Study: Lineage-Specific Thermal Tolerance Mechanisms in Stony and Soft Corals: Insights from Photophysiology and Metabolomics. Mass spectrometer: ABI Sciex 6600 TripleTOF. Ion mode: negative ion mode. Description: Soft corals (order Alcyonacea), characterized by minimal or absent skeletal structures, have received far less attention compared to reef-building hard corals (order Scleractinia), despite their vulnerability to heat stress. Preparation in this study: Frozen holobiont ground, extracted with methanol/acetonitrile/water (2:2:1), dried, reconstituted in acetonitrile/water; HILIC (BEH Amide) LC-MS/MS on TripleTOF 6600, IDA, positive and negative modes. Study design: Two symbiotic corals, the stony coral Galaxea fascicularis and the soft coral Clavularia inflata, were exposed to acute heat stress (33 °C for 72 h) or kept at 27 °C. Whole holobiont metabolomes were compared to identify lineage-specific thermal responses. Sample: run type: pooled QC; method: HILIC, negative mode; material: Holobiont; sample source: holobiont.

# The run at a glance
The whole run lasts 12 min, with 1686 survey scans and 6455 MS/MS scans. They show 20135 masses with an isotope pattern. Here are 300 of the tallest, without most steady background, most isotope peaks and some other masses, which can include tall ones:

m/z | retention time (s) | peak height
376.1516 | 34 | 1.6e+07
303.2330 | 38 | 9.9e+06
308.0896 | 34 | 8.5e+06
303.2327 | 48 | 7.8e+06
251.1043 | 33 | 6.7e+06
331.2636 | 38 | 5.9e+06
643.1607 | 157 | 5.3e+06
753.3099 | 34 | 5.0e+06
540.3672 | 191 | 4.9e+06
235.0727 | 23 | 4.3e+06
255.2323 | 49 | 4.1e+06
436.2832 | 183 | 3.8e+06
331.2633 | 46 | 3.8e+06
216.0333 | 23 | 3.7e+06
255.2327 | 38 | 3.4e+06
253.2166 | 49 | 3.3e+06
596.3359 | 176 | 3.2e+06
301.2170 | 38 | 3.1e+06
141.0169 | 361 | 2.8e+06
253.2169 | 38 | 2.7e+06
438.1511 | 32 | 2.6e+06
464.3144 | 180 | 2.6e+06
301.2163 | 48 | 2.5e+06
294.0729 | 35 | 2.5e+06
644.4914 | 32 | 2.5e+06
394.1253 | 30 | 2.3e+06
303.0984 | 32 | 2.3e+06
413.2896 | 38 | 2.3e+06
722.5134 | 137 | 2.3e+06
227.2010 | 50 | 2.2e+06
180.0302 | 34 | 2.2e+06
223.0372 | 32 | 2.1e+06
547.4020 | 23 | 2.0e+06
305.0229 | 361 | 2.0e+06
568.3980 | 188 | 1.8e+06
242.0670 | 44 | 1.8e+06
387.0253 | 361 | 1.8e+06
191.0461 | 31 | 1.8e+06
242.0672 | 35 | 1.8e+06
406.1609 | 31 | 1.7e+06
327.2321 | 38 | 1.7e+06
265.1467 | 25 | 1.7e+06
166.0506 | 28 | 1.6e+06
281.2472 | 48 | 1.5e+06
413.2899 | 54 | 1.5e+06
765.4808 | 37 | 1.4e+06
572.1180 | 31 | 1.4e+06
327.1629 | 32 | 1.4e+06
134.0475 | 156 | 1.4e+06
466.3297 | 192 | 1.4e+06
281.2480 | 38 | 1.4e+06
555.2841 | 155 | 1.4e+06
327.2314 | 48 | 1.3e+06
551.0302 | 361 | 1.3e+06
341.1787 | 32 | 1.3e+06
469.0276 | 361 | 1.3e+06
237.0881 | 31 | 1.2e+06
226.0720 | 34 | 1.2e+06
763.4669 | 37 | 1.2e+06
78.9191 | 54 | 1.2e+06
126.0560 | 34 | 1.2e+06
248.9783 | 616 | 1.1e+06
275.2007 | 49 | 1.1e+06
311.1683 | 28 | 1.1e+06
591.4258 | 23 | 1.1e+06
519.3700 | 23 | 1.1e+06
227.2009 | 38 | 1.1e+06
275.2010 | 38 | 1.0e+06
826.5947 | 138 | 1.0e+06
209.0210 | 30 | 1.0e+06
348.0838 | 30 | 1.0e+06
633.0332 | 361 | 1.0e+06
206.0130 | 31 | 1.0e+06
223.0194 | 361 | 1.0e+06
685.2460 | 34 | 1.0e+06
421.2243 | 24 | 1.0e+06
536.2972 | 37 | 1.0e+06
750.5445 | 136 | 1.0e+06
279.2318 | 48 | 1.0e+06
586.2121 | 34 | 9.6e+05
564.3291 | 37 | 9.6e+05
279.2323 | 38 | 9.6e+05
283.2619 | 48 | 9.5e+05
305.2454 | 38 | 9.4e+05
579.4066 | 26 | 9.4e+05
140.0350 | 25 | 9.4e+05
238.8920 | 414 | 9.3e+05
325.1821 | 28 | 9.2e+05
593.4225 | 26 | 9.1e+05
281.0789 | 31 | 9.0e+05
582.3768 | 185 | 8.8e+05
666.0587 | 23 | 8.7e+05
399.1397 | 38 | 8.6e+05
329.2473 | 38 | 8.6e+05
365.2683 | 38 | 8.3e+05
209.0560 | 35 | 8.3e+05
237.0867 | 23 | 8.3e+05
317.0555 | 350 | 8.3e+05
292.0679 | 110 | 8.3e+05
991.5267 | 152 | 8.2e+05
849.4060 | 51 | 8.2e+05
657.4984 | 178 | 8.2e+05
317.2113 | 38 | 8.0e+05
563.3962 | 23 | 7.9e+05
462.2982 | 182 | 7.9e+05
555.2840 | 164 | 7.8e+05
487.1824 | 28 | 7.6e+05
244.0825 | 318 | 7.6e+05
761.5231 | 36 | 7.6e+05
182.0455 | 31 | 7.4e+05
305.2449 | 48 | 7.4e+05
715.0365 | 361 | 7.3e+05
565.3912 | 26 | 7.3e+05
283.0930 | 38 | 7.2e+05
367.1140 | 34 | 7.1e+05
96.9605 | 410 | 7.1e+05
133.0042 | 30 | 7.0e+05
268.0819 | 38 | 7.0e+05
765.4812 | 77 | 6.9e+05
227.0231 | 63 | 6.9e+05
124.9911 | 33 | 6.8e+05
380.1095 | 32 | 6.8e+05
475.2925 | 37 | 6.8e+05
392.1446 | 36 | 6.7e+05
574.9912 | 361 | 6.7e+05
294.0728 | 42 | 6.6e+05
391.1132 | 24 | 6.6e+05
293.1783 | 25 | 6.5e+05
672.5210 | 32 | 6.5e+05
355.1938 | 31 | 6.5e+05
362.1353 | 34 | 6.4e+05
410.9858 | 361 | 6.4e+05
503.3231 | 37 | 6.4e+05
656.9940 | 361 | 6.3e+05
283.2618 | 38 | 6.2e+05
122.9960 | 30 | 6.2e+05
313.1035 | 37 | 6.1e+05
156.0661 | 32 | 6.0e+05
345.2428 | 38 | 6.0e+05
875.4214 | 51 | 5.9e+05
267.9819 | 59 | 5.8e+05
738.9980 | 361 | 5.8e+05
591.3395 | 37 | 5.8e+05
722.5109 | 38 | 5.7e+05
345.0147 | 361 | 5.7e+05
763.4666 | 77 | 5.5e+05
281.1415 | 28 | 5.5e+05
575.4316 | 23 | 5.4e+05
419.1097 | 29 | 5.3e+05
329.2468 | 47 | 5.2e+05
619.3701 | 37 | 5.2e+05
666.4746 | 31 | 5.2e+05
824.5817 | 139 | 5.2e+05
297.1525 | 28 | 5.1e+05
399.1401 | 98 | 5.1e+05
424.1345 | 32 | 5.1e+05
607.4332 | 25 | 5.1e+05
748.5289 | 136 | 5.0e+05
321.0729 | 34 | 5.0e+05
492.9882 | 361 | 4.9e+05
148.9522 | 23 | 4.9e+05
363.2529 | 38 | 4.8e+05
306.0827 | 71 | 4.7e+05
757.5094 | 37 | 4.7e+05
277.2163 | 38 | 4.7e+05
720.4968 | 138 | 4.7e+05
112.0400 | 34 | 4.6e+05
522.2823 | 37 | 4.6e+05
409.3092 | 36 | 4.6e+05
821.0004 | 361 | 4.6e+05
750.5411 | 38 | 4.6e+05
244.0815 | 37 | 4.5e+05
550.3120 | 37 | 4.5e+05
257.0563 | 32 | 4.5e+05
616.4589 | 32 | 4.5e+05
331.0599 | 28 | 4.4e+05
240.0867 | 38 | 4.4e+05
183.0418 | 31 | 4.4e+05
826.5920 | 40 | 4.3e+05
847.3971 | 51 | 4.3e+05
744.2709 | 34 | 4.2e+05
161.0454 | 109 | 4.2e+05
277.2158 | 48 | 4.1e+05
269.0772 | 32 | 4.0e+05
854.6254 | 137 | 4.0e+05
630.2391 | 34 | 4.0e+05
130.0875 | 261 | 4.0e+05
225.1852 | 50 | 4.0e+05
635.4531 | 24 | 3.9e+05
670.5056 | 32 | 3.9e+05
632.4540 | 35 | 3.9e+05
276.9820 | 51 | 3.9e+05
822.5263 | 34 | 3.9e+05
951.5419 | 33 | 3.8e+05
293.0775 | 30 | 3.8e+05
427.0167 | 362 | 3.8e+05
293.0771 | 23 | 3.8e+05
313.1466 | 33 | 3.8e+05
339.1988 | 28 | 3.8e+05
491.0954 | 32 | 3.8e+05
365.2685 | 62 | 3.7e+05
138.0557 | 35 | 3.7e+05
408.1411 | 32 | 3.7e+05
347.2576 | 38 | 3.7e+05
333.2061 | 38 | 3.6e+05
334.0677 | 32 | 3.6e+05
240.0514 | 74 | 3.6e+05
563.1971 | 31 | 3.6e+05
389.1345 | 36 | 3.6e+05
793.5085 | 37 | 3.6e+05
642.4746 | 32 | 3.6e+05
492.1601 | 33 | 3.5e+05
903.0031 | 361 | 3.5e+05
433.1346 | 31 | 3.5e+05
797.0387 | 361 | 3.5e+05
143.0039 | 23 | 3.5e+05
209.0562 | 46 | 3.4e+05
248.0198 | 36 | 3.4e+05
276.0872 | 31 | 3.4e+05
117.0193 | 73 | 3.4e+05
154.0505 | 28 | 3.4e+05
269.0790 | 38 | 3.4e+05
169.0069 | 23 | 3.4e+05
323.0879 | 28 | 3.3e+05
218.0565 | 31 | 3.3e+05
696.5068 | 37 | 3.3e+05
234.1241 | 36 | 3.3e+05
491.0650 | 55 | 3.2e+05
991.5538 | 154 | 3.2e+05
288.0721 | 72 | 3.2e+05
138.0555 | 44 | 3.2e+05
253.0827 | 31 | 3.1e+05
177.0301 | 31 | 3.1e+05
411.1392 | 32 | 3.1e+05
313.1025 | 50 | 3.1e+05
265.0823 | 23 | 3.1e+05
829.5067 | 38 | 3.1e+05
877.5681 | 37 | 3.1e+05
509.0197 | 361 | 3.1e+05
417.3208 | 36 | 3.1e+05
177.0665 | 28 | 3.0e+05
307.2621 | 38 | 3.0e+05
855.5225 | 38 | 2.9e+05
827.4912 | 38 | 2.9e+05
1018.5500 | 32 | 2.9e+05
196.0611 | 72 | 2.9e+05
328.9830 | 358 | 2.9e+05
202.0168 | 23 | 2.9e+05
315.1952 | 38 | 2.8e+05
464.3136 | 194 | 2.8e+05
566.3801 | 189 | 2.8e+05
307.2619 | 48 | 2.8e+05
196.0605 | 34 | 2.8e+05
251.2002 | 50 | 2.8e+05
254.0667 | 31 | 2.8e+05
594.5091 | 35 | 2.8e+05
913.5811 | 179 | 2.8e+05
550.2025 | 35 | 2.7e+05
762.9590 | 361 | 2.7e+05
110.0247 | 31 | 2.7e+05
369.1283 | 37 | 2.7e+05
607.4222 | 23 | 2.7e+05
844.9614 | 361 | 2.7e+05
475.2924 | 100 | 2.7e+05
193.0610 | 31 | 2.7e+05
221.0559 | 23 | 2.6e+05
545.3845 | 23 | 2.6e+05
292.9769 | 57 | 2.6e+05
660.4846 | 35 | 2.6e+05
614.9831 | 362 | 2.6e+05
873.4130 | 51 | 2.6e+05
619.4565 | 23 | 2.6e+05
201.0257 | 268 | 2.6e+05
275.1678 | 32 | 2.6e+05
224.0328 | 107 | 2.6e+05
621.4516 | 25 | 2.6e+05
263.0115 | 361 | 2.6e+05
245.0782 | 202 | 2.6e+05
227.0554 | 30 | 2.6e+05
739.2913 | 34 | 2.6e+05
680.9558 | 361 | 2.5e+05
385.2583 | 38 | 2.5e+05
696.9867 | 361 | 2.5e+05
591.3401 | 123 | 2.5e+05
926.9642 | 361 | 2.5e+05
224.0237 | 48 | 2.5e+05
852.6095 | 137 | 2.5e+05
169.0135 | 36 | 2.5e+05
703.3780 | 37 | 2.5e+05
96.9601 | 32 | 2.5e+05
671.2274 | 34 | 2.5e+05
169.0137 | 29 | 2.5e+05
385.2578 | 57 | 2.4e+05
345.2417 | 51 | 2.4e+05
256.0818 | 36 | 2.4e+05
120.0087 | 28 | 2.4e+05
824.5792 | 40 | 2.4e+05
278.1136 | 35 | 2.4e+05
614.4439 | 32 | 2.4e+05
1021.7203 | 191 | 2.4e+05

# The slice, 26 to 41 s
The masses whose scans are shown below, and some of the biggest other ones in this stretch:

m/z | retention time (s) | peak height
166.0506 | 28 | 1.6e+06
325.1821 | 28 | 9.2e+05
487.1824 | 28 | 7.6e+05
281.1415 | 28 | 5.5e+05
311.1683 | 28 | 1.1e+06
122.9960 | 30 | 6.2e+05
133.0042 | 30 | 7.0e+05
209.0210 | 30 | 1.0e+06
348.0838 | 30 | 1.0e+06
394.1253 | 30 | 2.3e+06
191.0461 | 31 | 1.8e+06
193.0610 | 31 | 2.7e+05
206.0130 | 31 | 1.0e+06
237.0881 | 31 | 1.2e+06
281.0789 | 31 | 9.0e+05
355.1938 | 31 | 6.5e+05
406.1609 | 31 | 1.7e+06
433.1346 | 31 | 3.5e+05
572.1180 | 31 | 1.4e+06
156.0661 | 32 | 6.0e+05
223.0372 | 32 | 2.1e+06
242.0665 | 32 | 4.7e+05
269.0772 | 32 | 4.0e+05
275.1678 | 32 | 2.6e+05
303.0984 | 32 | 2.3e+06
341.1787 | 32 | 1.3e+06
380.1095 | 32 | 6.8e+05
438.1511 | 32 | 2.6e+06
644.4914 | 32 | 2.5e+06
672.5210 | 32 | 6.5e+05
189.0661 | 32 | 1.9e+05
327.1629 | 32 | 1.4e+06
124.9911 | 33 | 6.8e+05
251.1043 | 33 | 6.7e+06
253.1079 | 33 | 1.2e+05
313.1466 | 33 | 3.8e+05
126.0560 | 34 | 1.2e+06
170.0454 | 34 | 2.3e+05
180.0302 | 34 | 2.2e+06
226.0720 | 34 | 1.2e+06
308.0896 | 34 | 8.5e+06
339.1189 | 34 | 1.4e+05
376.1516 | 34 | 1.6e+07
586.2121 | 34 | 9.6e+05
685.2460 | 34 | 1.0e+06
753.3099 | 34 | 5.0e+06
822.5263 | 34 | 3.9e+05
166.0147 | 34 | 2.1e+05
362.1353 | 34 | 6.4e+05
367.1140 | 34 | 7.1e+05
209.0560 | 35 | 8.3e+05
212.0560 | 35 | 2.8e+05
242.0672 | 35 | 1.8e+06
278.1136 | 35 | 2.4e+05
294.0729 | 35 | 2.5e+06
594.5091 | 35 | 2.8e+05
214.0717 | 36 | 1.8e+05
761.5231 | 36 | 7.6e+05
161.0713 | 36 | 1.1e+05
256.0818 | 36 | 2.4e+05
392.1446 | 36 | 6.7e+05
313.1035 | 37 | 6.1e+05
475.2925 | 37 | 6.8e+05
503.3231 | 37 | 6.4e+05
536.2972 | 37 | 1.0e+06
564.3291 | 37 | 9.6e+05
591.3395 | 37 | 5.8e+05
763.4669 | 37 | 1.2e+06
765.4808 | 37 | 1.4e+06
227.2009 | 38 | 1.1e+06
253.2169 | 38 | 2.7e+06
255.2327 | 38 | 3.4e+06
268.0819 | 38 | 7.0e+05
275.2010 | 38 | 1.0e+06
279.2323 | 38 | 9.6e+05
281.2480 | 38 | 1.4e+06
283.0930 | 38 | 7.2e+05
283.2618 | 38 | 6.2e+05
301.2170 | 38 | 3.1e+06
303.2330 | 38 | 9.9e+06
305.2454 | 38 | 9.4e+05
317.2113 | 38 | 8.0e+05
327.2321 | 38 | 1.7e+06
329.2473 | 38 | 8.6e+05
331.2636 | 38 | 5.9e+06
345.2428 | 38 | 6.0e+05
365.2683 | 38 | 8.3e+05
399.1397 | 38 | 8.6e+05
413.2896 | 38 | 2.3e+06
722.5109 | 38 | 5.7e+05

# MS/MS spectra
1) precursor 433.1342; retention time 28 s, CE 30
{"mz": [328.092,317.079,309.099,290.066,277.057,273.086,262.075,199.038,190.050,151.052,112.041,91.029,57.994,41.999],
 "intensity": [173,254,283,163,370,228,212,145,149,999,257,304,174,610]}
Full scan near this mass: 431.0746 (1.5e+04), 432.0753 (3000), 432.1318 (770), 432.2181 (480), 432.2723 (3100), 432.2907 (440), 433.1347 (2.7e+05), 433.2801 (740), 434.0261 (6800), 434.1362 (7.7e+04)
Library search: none. No formula scored well. Small ions: 112.041 C5H6NO2-.

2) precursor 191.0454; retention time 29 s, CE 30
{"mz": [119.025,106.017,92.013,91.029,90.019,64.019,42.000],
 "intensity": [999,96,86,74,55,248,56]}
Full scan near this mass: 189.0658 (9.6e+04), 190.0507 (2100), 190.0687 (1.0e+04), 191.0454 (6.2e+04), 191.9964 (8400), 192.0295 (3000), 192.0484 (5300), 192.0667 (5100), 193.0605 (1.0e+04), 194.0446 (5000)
Ion formula C9H7N2O3-; adduct and structure open. Confidence 1.00. Class: Pyridines and derivatives.
Annotated peaks: 91.029 C5H3N2- | 64.019 C4H2N- | 42.000 CNO-

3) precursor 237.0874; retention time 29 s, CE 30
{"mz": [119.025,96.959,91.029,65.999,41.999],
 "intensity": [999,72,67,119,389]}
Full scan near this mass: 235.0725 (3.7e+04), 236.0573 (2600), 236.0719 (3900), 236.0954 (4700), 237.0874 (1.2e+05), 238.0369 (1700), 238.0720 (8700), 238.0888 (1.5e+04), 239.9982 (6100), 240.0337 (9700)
Likely formula C11H14N2O4 ([M-H]-, ion C11H13N2O4-). Confidence 0.98.
Annotated peaks: 91.029 C5H3N2- | 65.999 C3NO- | 41.999 CNO-

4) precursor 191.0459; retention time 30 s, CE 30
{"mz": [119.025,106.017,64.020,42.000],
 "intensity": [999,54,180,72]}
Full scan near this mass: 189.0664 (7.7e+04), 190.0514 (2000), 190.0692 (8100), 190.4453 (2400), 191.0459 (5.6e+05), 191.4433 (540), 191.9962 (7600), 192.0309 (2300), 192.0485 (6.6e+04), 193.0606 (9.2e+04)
Ion formula C9H7N2O3-; adduct and structure open. Confidence 1.00. Class: Pyridines and derivatives.
Annotated peaks: 64.020 C4H2N- | 42.000 CNO-

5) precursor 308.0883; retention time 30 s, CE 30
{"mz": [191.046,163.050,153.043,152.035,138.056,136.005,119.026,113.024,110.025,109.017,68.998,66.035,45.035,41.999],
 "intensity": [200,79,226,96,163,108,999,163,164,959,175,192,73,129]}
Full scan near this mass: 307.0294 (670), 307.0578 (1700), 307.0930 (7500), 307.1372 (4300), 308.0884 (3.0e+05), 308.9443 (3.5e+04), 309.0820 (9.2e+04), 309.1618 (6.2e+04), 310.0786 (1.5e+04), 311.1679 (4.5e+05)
Likely formula C13H15N3O6 ([M-H]-, ion C13H14N3O6-). Confidence 0.91.
Annotated peaks: 191.046 C9H7N2O3- | 163.050 C8H7N2O2- | 152.035 C7H6NO3- | 138.056 C7H8NO2- | 113.024 C5H5O3- | 110.025 C5H4NO2- | 68.998 C3HO2- | 66.035 C4H4N- | 45.035 C2H5O- | 41.999 CNO-

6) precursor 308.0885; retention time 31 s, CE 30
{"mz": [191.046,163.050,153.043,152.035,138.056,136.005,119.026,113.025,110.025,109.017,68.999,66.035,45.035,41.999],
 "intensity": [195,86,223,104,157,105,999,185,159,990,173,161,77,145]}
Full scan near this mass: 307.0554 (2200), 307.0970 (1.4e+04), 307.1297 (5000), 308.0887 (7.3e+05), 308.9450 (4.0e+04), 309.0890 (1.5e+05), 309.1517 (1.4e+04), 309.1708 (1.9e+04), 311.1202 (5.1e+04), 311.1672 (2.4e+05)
Likely formula C13H15N3O6 ([M-H]-, ion C13H14N3O6-). Confidence 0.91.
Annotated peaks: 191.046 C9H7N2O3- | 163.050 C8H7N2O2- | 152.035 C7H6NO3- | 138.056 C7H8NO2- | 113.025 C5H5O3- | 110.025 C5H4NO2- | 68.999 C3HO2- | 66.035 C4H4N- | 45.035 C2H5O- | 41.999 CNO-

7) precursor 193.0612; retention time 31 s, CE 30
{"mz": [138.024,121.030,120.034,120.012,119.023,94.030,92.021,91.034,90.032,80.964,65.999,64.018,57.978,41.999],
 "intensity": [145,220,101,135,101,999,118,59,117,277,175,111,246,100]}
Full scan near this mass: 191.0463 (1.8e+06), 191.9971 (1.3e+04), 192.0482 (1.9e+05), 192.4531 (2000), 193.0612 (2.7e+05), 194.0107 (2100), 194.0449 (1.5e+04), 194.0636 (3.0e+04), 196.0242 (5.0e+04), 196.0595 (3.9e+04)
Tentative composition C9H9N2O3-. Confidence 0.80.
Annotated peaks: 121.030 C7H5O2- | 94.030 C5H4NO- | 65.999 C3NO- | 64.018 C4H2N- | 41.999 CNO-

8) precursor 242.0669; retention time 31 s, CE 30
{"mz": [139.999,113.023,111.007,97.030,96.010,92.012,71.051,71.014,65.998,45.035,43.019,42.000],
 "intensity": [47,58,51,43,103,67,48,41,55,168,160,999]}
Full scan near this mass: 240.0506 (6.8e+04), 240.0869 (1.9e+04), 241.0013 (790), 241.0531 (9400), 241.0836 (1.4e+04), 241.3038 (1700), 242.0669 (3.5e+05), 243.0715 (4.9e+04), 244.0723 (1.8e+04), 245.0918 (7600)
Ion formula C10H12NO6-; adduct and structure open. Confidence 0.99.
Annotated peaks: 113.023 C5H5O3- | 97.030 C5H5O2- | 96.010 C4H2NO2- | 71.051 C4H7O- | 71.014 C3H3O2- | 65.998 C3NO- | 45.035 C2H5O- | 43.019 C2H3O- | 42.000 CNO-

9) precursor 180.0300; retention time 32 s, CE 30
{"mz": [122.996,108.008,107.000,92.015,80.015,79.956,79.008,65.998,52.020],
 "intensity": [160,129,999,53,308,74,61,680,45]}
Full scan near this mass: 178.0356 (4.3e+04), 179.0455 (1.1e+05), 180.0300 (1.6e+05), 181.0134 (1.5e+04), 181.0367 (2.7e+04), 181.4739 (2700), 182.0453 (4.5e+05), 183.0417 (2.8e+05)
Ion formula C8H6NO4-; adduct and structure open. Confidence 1.00.
Annotated peaks: 80.015 C4H2NO- | 65.998 C3NO- | 52.020 C3H2N-

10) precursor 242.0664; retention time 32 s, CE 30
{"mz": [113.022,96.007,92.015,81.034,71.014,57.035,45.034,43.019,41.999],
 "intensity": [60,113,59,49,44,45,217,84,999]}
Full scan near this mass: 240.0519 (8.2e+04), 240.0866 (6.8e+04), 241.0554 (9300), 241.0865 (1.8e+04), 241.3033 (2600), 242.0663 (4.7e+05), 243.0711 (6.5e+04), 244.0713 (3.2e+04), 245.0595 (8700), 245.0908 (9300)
Likely formula C10H13NO6 ([M-H]-, ion C10H12NO6-). Confidence 0.98.
Annotated peaks: 81.034 C5H5O- | 71.014 C3H3O2- | 57.035 C3H5O- | 45.034 C2H5O- | 43.019 C2H3O- | 41.999 CNO-
Candidates for C10H13NO6 [M-H]-, with the chance of each: diethyl 3,4-dioxopyrrolidine-2,5-dicarboxylate, CCOC(=O)C1NC(C(=O)OCC)C(=O)C1=O (0.10) | CCOC(=O)C=CC(=O)OCC1COC(=O)N1 (0.06) | CCOC(=O)C1=C(O)C(=O)NC1C(=O)OCC (in silico) (0.06) | none of these (0.78)

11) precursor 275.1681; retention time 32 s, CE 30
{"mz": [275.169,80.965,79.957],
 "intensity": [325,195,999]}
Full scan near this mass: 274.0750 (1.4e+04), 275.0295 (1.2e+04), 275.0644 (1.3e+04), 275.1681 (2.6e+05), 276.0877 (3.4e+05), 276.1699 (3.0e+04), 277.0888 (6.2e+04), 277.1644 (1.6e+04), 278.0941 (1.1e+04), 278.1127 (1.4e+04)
Likely formula C14H28O3S ([M-H]-, ion C14H27O3S-). Confidence 1.00. Class: Organic sulfonic acids and derivatives.
Annotated peaks: 275.169 precursor | 80.965 HO3S-
Candidates for C14H28O3S [M-H]-, with the chance of each: tetradec-1-ene-1-sulfonic acid, CCCCCCCCCCCCC=CS(=O)(=O)O (0.44) | none of these (0.56)

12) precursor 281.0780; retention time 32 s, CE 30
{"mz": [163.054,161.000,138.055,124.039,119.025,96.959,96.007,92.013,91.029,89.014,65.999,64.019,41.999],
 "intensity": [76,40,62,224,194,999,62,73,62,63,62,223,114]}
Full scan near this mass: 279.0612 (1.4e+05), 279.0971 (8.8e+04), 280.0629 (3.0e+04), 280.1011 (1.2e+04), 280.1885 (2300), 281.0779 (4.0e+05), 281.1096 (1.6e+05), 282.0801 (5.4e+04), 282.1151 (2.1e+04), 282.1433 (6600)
Tentative composition C12H13N2O6-. Another ion of the same compound would help confirm this.

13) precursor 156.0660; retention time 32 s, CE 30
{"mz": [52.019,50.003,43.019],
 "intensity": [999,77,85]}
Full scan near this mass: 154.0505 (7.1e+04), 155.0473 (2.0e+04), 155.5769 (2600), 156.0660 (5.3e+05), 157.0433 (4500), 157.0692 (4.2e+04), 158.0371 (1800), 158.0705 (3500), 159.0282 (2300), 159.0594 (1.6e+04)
Ion formula C7H10NO3-; adduct and structure open. Confidence 0.99.
Annotated peaks: 52.019 C3H2N- | 50.003 C3N- | 43.019 C2H3O-

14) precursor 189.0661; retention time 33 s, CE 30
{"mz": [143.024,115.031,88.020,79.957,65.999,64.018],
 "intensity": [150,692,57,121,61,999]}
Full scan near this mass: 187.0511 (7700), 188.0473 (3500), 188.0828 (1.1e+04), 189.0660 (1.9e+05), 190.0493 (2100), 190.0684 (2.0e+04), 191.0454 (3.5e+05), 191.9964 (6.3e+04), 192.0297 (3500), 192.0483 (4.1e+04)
Tentative composition C10H9N2O2-. Confidence 0.78.
Annotated peaks: 65.999 C3NO- | 64.018 C4H2N-

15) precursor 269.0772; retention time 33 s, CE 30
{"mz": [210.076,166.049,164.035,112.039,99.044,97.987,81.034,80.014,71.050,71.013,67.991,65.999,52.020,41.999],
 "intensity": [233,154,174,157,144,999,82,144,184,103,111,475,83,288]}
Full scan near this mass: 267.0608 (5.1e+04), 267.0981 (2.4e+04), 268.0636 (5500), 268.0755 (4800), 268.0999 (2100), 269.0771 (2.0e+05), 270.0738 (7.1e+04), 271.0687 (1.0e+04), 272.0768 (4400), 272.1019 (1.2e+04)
Likely formula C11H14N2O6 ([M-H]-, ion C11H13N2O6-). Confidence 0.96.
Annotated peaks: 210.076 C10H12NO4- | 164.035 C8H6NO3- | 112.039 C5H6NO2- | 99.044 C5H7O2- | 97.987 C3NO3- | 81.034 C5H5O- | 80.014 C4H2NO- | 71.050 C4H7O- | 71.013 C3H3O2- | 65.999 C3NO- | 52.020 C3H2N- | 41.999 CNO-

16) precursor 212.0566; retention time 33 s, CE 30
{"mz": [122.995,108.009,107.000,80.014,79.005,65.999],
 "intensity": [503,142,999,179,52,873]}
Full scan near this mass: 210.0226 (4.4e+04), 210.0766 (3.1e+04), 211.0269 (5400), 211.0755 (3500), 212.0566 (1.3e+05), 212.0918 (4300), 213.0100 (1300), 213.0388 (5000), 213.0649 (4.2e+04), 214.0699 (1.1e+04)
Ion formula C9H10NO5-; adduct and structure open. Confidence 1.00.
Annotated peaks: 80.014 C4H2NO- | 65.999 C3NO-

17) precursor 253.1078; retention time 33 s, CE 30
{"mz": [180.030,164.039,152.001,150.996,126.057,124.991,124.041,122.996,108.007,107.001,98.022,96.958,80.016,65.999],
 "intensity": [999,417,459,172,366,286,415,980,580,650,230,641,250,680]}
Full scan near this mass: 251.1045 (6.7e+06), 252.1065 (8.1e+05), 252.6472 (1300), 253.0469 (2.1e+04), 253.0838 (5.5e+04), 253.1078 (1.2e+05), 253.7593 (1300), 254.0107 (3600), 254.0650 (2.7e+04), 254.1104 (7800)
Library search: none. No formula scored well.

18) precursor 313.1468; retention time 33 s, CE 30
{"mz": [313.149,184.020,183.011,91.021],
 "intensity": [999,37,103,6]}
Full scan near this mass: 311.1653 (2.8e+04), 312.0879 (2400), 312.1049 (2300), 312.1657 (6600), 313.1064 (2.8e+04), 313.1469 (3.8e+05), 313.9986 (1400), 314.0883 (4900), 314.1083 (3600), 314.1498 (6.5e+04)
Likely formula C16H26O4S ([M-H]-, ion C16H25O4S-). Confidence 0.98. Class: Benzene and substituted derivatives.
Annotated peaks: 313.149 precursor | 183.011 C8H7O3S- | 91.021 C3H7OS-

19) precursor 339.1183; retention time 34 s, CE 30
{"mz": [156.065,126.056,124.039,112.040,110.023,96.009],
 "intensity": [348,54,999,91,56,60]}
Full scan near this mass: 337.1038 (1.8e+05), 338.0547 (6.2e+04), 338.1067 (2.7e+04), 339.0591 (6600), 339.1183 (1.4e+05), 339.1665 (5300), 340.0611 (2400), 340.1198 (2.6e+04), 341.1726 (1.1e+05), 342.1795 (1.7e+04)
Tentative composition C15H19N2O7-. Confidence 0.51.
Annotated peaks: 156.065 C7H10NO3- | 126.056 C6H8NO2- | 124.039 C6H6NO2- | 112.040 C5H6NO2- | 96.009 C4H2NO2-

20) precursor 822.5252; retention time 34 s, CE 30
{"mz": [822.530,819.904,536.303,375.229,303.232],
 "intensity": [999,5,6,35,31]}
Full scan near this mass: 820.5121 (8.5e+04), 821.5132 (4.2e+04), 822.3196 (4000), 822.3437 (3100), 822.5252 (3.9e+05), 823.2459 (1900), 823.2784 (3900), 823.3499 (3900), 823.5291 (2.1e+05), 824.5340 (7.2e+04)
Ion formula C45H77NO10P-; adduct and structure open. Confidence 0.91. Class: Glycerophospholipids.
Annotated peaks: 822.530 precursor | 536.303 C25H47NO9P- | 375.229 C19H36O5P- | 303.232 C20H31O2-

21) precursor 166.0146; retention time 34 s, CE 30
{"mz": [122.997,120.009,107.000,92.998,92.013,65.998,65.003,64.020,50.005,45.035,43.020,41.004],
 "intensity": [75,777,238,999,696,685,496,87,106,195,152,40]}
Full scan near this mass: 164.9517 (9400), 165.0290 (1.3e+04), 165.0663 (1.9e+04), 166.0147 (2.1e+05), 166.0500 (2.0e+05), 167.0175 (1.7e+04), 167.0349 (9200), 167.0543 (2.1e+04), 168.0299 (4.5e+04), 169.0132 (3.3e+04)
Ion formula C7H4NO4-; adduct and structure open. Confidence 0.99.
Annotated peaks: 65.998 C3NO- | 65.003 C4HO- | 64.020 C4H2N- | 50.005 C3N- | 41.004 C2HO-

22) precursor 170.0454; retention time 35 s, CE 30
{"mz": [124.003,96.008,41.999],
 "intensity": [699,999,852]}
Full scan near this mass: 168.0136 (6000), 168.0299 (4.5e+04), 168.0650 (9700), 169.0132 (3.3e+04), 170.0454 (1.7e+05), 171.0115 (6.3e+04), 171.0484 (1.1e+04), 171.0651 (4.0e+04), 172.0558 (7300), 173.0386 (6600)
Ion formula C7H8NO4-; adduct and structure open. Confidence 0.99.
Annotated peaks: 96.008 C4H2NO2- | 41.999 CNO-

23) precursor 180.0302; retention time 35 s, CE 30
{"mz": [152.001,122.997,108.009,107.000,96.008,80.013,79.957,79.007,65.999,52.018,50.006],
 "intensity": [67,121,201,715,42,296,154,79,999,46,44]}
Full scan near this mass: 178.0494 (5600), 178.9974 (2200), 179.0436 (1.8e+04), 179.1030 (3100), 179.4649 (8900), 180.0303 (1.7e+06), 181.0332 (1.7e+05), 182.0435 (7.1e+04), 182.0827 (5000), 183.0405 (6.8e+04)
Ion formula C8H6NO4-; adduct and structure open. Confidence 1.00.
Annotated peaks: 96.008 C4H2NO2- | 80.013 C4H2NO- | 65.999 C3NO- | 52.018 C3H2N-

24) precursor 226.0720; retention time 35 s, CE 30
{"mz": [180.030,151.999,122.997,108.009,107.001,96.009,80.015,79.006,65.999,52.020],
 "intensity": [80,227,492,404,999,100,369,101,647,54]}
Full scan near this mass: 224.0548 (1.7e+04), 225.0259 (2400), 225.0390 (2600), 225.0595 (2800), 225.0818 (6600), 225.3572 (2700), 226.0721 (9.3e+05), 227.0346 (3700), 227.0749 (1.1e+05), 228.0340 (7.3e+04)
Likely formula C10H13NO5 ([M-H]-, ion C10H12NO5-). Confidence 0.99. Class: Pyrroles.
Annotated peaks: 180.030 C8H6NO4- | 96.009 C4H2NO2- | 80.015 C4H2NO- | 65.999 C3NO- | 52.020 C3H2N-
Candidates for C10H13NO5 [M-H]-, with the chance of each: diethyl 3-hydroxy-1H-pyrrole-2,5-dicarboxylate, CCOC(=O)c1cc(O)c(C(=O)OCC)[nH]1 (0.09) | diethyl 3-hydroxy-1H-pyrrole-2,4-dicarboxylate, CCOC(=O)c1c[nH]c(C(=O)OCC)c1O (0.06) | none of these (0.85)

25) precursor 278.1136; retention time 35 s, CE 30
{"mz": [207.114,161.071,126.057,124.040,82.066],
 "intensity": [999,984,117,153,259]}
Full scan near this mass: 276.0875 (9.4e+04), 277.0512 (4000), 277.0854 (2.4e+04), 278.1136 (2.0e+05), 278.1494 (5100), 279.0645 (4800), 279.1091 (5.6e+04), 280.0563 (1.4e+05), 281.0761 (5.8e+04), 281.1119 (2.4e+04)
Best formula C13H17N3O4 as [M-H]-; not identified further.
Annotated peaks: 207.114 C11H15N2O2- | 161.071 C9H9N2O- | 126.057 C6H8NO2- | 124.040 C6H6NO2- | 82.066 C5H8N-

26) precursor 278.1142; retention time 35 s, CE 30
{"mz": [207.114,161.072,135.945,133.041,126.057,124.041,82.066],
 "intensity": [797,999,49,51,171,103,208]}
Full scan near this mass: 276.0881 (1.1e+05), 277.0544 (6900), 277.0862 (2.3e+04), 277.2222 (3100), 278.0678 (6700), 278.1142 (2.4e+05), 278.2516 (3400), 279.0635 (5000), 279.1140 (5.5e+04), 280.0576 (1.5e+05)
C13H16N3O4- fits the precursor's mass; [M-H]- of C13H17N3O4. Structure not assigned.
Annotated peaks: 207.114 C11H15N2O2- | 161.072 C9H9N2O- | 133.041 C7H5N2O- | 126.057 C6H8NO2- | 124.041 C6H6NO2- | 82.066 C5H8N-

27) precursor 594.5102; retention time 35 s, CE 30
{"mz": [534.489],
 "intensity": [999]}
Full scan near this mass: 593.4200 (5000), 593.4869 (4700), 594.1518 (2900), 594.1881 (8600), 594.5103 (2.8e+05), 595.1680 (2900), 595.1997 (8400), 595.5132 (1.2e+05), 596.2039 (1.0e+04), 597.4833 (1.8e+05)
Likely formula C34H65NO3 ([M+CH3COO]-, ion C36H68NO5-). Confidence 1.00.
Annotated peaks: 534.489 C34H64NO3-

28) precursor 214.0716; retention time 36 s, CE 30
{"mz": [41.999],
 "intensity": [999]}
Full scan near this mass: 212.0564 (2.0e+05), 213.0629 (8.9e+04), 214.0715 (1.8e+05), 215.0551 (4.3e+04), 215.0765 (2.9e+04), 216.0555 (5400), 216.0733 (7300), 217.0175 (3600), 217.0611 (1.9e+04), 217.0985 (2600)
Precursor ion composition C9H12NO5-; no structure assigned.
Annotated peaks: 41.999 CNO-

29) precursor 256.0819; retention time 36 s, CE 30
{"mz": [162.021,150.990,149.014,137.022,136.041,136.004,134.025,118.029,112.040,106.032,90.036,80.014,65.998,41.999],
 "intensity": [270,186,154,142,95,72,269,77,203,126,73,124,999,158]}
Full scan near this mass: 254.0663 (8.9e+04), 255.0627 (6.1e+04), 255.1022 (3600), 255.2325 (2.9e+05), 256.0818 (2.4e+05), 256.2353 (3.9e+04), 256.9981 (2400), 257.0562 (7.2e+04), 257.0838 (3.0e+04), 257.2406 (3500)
Tentative composition C11H14NO6-. Confidence 0.79.
Annotated peaks: 136.041 C7H6NO2- | 134.025 C7H4NO2- | 118.029 C7H4NO- | 112.040 C5H6NO2- | 90.036 C6H4N- | 80.014 C4H2NO- | 65.998 C3NO- | 41.999 CNO-

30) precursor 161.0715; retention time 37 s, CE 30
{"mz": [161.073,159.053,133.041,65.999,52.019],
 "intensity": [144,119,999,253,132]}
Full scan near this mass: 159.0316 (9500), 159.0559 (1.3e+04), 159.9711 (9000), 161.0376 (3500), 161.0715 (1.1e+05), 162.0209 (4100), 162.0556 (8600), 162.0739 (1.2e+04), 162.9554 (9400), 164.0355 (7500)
Elutes with scan 25, which has this ion among its fragments, so it may be a piece broken off in the ion source. Without that clue: Ion formula C9H9N2O-; adduct and structure open. Confidence 0.99.
Annotated peaks: 161.073 precursor | 133.041 C7H5N2O- | 65.999 C3NO- | 52.019 C3H2N-

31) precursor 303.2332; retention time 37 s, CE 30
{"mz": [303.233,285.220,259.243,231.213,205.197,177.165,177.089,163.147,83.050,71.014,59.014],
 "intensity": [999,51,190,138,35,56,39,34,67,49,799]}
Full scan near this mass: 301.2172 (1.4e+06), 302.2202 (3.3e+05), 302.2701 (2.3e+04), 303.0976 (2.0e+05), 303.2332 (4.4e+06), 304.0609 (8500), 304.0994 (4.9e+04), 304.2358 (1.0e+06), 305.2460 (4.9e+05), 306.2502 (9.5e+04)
Ion formula C20H31O2-; adduct and structure open. Confidence 1.00. Class: Fatty Acyls. May be an in-source fragment.
Annotated peaks: 303.233 precursor | 285.220 C20H29O- | 259.243 C19H31- | 231.213 C17H27- | 205.197 C15H25- | 177.165 C13H21- | 83.050 C5H7O- | 71.014 C3H3O2- | 59.014 C2H3O2-

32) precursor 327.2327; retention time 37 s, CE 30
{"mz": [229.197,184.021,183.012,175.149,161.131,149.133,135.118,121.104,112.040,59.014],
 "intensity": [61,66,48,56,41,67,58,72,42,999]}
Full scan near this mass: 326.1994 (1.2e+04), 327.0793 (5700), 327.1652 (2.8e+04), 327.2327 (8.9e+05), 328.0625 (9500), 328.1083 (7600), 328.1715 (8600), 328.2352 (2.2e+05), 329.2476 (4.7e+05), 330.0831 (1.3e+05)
[M-H]- of FA 22:6, C22H32O2. Confidence 0.94.
Annotated peaks: 229.197 C17H25- | 175.149 C13H19- | 149.133 C11H17- | 135.118 C10H15- | 59.014 C2H3O2-

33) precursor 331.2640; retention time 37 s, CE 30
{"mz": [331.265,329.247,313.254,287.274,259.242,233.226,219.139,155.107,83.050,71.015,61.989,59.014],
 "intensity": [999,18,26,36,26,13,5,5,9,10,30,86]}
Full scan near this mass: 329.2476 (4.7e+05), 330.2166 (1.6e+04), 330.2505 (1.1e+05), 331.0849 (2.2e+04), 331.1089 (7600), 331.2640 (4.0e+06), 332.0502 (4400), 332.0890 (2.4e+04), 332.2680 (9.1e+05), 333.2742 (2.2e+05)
Ion formula C22H35O2-; adduct and structure open. Confidence 1.00. Class: Fatty Acyls.
Annotated peaks: 331.265 precursor | 313.254 C22H33O- | 287.274 C21H35- | 259.242 C19H31- | 233.226 C17H29- | 219.139 C14H19O2- | 155.107 C9H15O2- | 83.050 C5H7O- | 71.015 C3H3O2- | 59.014 C2H3O2-

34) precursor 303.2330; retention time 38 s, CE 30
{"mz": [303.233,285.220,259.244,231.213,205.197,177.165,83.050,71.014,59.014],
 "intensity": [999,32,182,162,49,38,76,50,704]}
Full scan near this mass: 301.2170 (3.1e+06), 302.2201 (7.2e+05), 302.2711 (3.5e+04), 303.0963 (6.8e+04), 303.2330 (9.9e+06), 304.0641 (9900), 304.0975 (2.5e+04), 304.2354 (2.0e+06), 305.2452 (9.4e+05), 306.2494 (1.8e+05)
Level 3: C20H32O2 | [M-H]- | FA 20:4 or isomer. (fatty acid).
Annotated peaks: 303.233 precursor | 259.244 C19H31- | 231.213 C17H27- | 205.197 C15H25- | 177.165 C13H21- | 83.050 C5H7O- | 71.014 C3H3O2- | 59.014 C2H3O2-

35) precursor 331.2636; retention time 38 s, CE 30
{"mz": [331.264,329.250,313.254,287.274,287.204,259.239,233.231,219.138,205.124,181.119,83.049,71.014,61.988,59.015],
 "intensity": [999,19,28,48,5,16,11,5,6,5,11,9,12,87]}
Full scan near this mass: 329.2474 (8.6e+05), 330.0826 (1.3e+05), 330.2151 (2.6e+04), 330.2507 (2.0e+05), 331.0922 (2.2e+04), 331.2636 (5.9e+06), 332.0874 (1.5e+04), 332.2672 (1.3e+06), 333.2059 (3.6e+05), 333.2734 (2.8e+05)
Ion formula C22H35O2-; adduct and structure open. Confidence 1.00. Class: Fatty Acyls.
Annotated peaks: 331.264 precursor | 313.254 C22H33O- | 287.274 C21H35- | 287.204 C19H27O2- | 219.138 C14H19O2- | 205.124 C13H17O2- | 83.049 C5H7O- | 71.014 C3H3O2- | 59.015 C2H3O2-

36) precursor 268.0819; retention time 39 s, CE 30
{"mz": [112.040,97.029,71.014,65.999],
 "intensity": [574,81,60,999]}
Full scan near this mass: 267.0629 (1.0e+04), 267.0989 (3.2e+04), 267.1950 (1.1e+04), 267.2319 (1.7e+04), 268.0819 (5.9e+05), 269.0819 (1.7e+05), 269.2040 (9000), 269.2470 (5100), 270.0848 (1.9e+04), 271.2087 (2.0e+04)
Tentative composition C12H14NO6-. Another ion of the same compound would help confirm this. Confidence 0.64.
Annotated peaks: 112.040 C5H6NO2- | 97.029 C5H5O2- | 71.014 C3H3O2- | 65.999 C3NO-

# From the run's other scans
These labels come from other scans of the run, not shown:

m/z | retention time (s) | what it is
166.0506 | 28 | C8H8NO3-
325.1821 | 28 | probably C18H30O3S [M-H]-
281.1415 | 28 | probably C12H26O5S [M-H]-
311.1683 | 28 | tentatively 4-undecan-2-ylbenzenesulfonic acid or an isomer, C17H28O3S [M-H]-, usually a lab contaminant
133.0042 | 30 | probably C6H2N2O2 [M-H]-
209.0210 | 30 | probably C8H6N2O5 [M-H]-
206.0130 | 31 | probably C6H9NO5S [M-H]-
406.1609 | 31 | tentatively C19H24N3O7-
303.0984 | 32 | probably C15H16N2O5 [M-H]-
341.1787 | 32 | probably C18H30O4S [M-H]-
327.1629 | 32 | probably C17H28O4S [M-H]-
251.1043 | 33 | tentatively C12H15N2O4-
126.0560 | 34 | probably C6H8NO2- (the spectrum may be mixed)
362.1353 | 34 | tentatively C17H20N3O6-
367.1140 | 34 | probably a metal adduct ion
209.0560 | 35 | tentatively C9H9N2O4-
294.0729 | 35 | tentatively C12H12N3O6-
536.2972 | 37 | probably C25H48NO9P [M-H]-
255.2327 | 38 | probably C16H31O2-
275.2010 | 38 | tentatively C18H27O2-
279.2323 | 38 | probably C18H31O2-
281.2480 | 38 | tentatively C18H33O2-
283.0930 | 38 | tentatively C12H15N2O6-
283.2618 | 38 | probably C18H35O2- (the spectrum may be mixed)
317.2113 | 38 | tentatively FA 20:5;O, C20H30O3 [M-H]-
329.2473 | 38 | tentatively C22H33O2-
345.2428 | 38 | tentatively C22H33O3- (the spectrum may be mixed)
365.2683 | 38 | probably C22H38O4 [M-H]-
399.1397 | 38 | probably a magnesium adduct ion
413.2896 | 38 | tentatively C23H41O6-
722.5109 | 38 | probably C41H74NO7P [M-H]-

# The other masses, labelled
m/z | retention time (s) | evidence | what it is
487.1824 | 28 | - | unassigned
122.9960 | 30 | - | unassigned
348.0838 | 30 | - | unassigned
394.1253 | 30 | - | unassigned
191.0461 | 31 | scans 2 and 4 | C9H7N2O3-
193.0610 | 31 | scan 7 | tentatively C9H9N2O3-
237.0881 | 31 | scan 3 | probably C11H14N2O4 [M-H]-
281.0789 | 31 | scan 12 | tentatively C12H13N2O6-
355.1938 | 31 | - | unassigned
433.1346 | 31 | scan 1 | unassigned
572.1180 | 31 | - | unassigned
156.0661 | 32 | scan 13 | C7H10NO3-
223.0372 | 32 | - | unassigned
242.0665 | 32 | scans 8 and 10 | probably C10H13NO6 [M-H]-
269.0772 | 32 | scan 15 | probably C11H14N2O6 [M-H]-
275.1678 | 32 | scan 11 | probably C14H28O3S [M-H]-
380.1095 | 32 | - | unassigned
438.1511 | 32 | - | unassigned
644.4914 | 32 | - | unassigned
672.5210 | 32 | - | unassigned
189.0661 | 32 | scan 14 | tentatively C10H9N2O2-
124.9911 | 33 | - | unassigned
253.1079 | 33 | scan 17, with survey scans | probably an isotope peak of 251.1043
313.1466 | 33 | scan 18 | probably C16H26O4S [M-H]-
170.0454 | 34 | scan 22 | C7H8NO4-
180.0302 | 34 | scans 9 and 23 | C8H6NO4-
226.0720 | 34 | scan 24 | probably C10H13NO5 [M-H]-
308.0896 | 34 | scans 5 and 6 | probably C13H15N3O6 [M-H]-
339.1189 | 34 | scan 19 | tentatively C15H19N2O7-
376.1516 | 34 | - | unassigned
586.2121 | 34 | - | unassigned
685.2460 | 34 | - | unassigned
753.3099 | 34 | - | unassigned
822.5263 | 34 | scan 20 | C45H77NO10P-
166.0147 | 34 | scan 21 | C7H4NO4-
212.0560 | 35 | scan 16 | C9H10NO5-
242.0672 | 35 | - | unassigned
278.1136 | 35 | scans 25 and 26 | probably C13H17N3O4 [M-H]-
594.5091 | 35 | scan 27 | probably C34H65NO3 [M+CH3COO]-
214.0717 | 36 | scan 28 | C9H12NO5-
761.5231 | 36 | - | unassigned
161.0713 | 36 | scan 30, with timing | C9H9N2O-, probably an in-source fragment of the molecule that gives 278.1136 (C13H17N3O4)
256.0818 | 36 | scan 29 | tentatively C11H14NO6-
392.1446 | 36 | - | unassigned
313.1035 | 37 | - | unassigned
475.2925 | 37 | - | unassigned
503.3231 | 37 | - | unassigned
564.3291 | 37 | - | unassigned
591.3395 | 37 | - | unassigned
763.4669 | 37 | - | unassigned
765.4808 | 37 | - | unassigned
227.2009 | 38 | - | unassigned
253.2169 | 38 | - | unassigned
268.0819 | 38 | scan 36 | tentatively C12H14NO6-
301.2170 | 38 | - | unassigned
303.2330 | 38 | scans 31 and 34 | tentatively FA 20:4 or an isomer, C20H32O2 [M-H]-
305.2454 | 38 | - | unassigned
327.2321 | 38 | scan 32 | FA 22:6, C22H32O2 [M-H]-
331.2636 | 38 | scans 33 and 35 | C22H35O2-

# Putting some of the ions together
- At 35 s, 2 masses probably come from one molecule, C13H17N3O4: 278.1136 [M-H]- and 161.0713 fragment.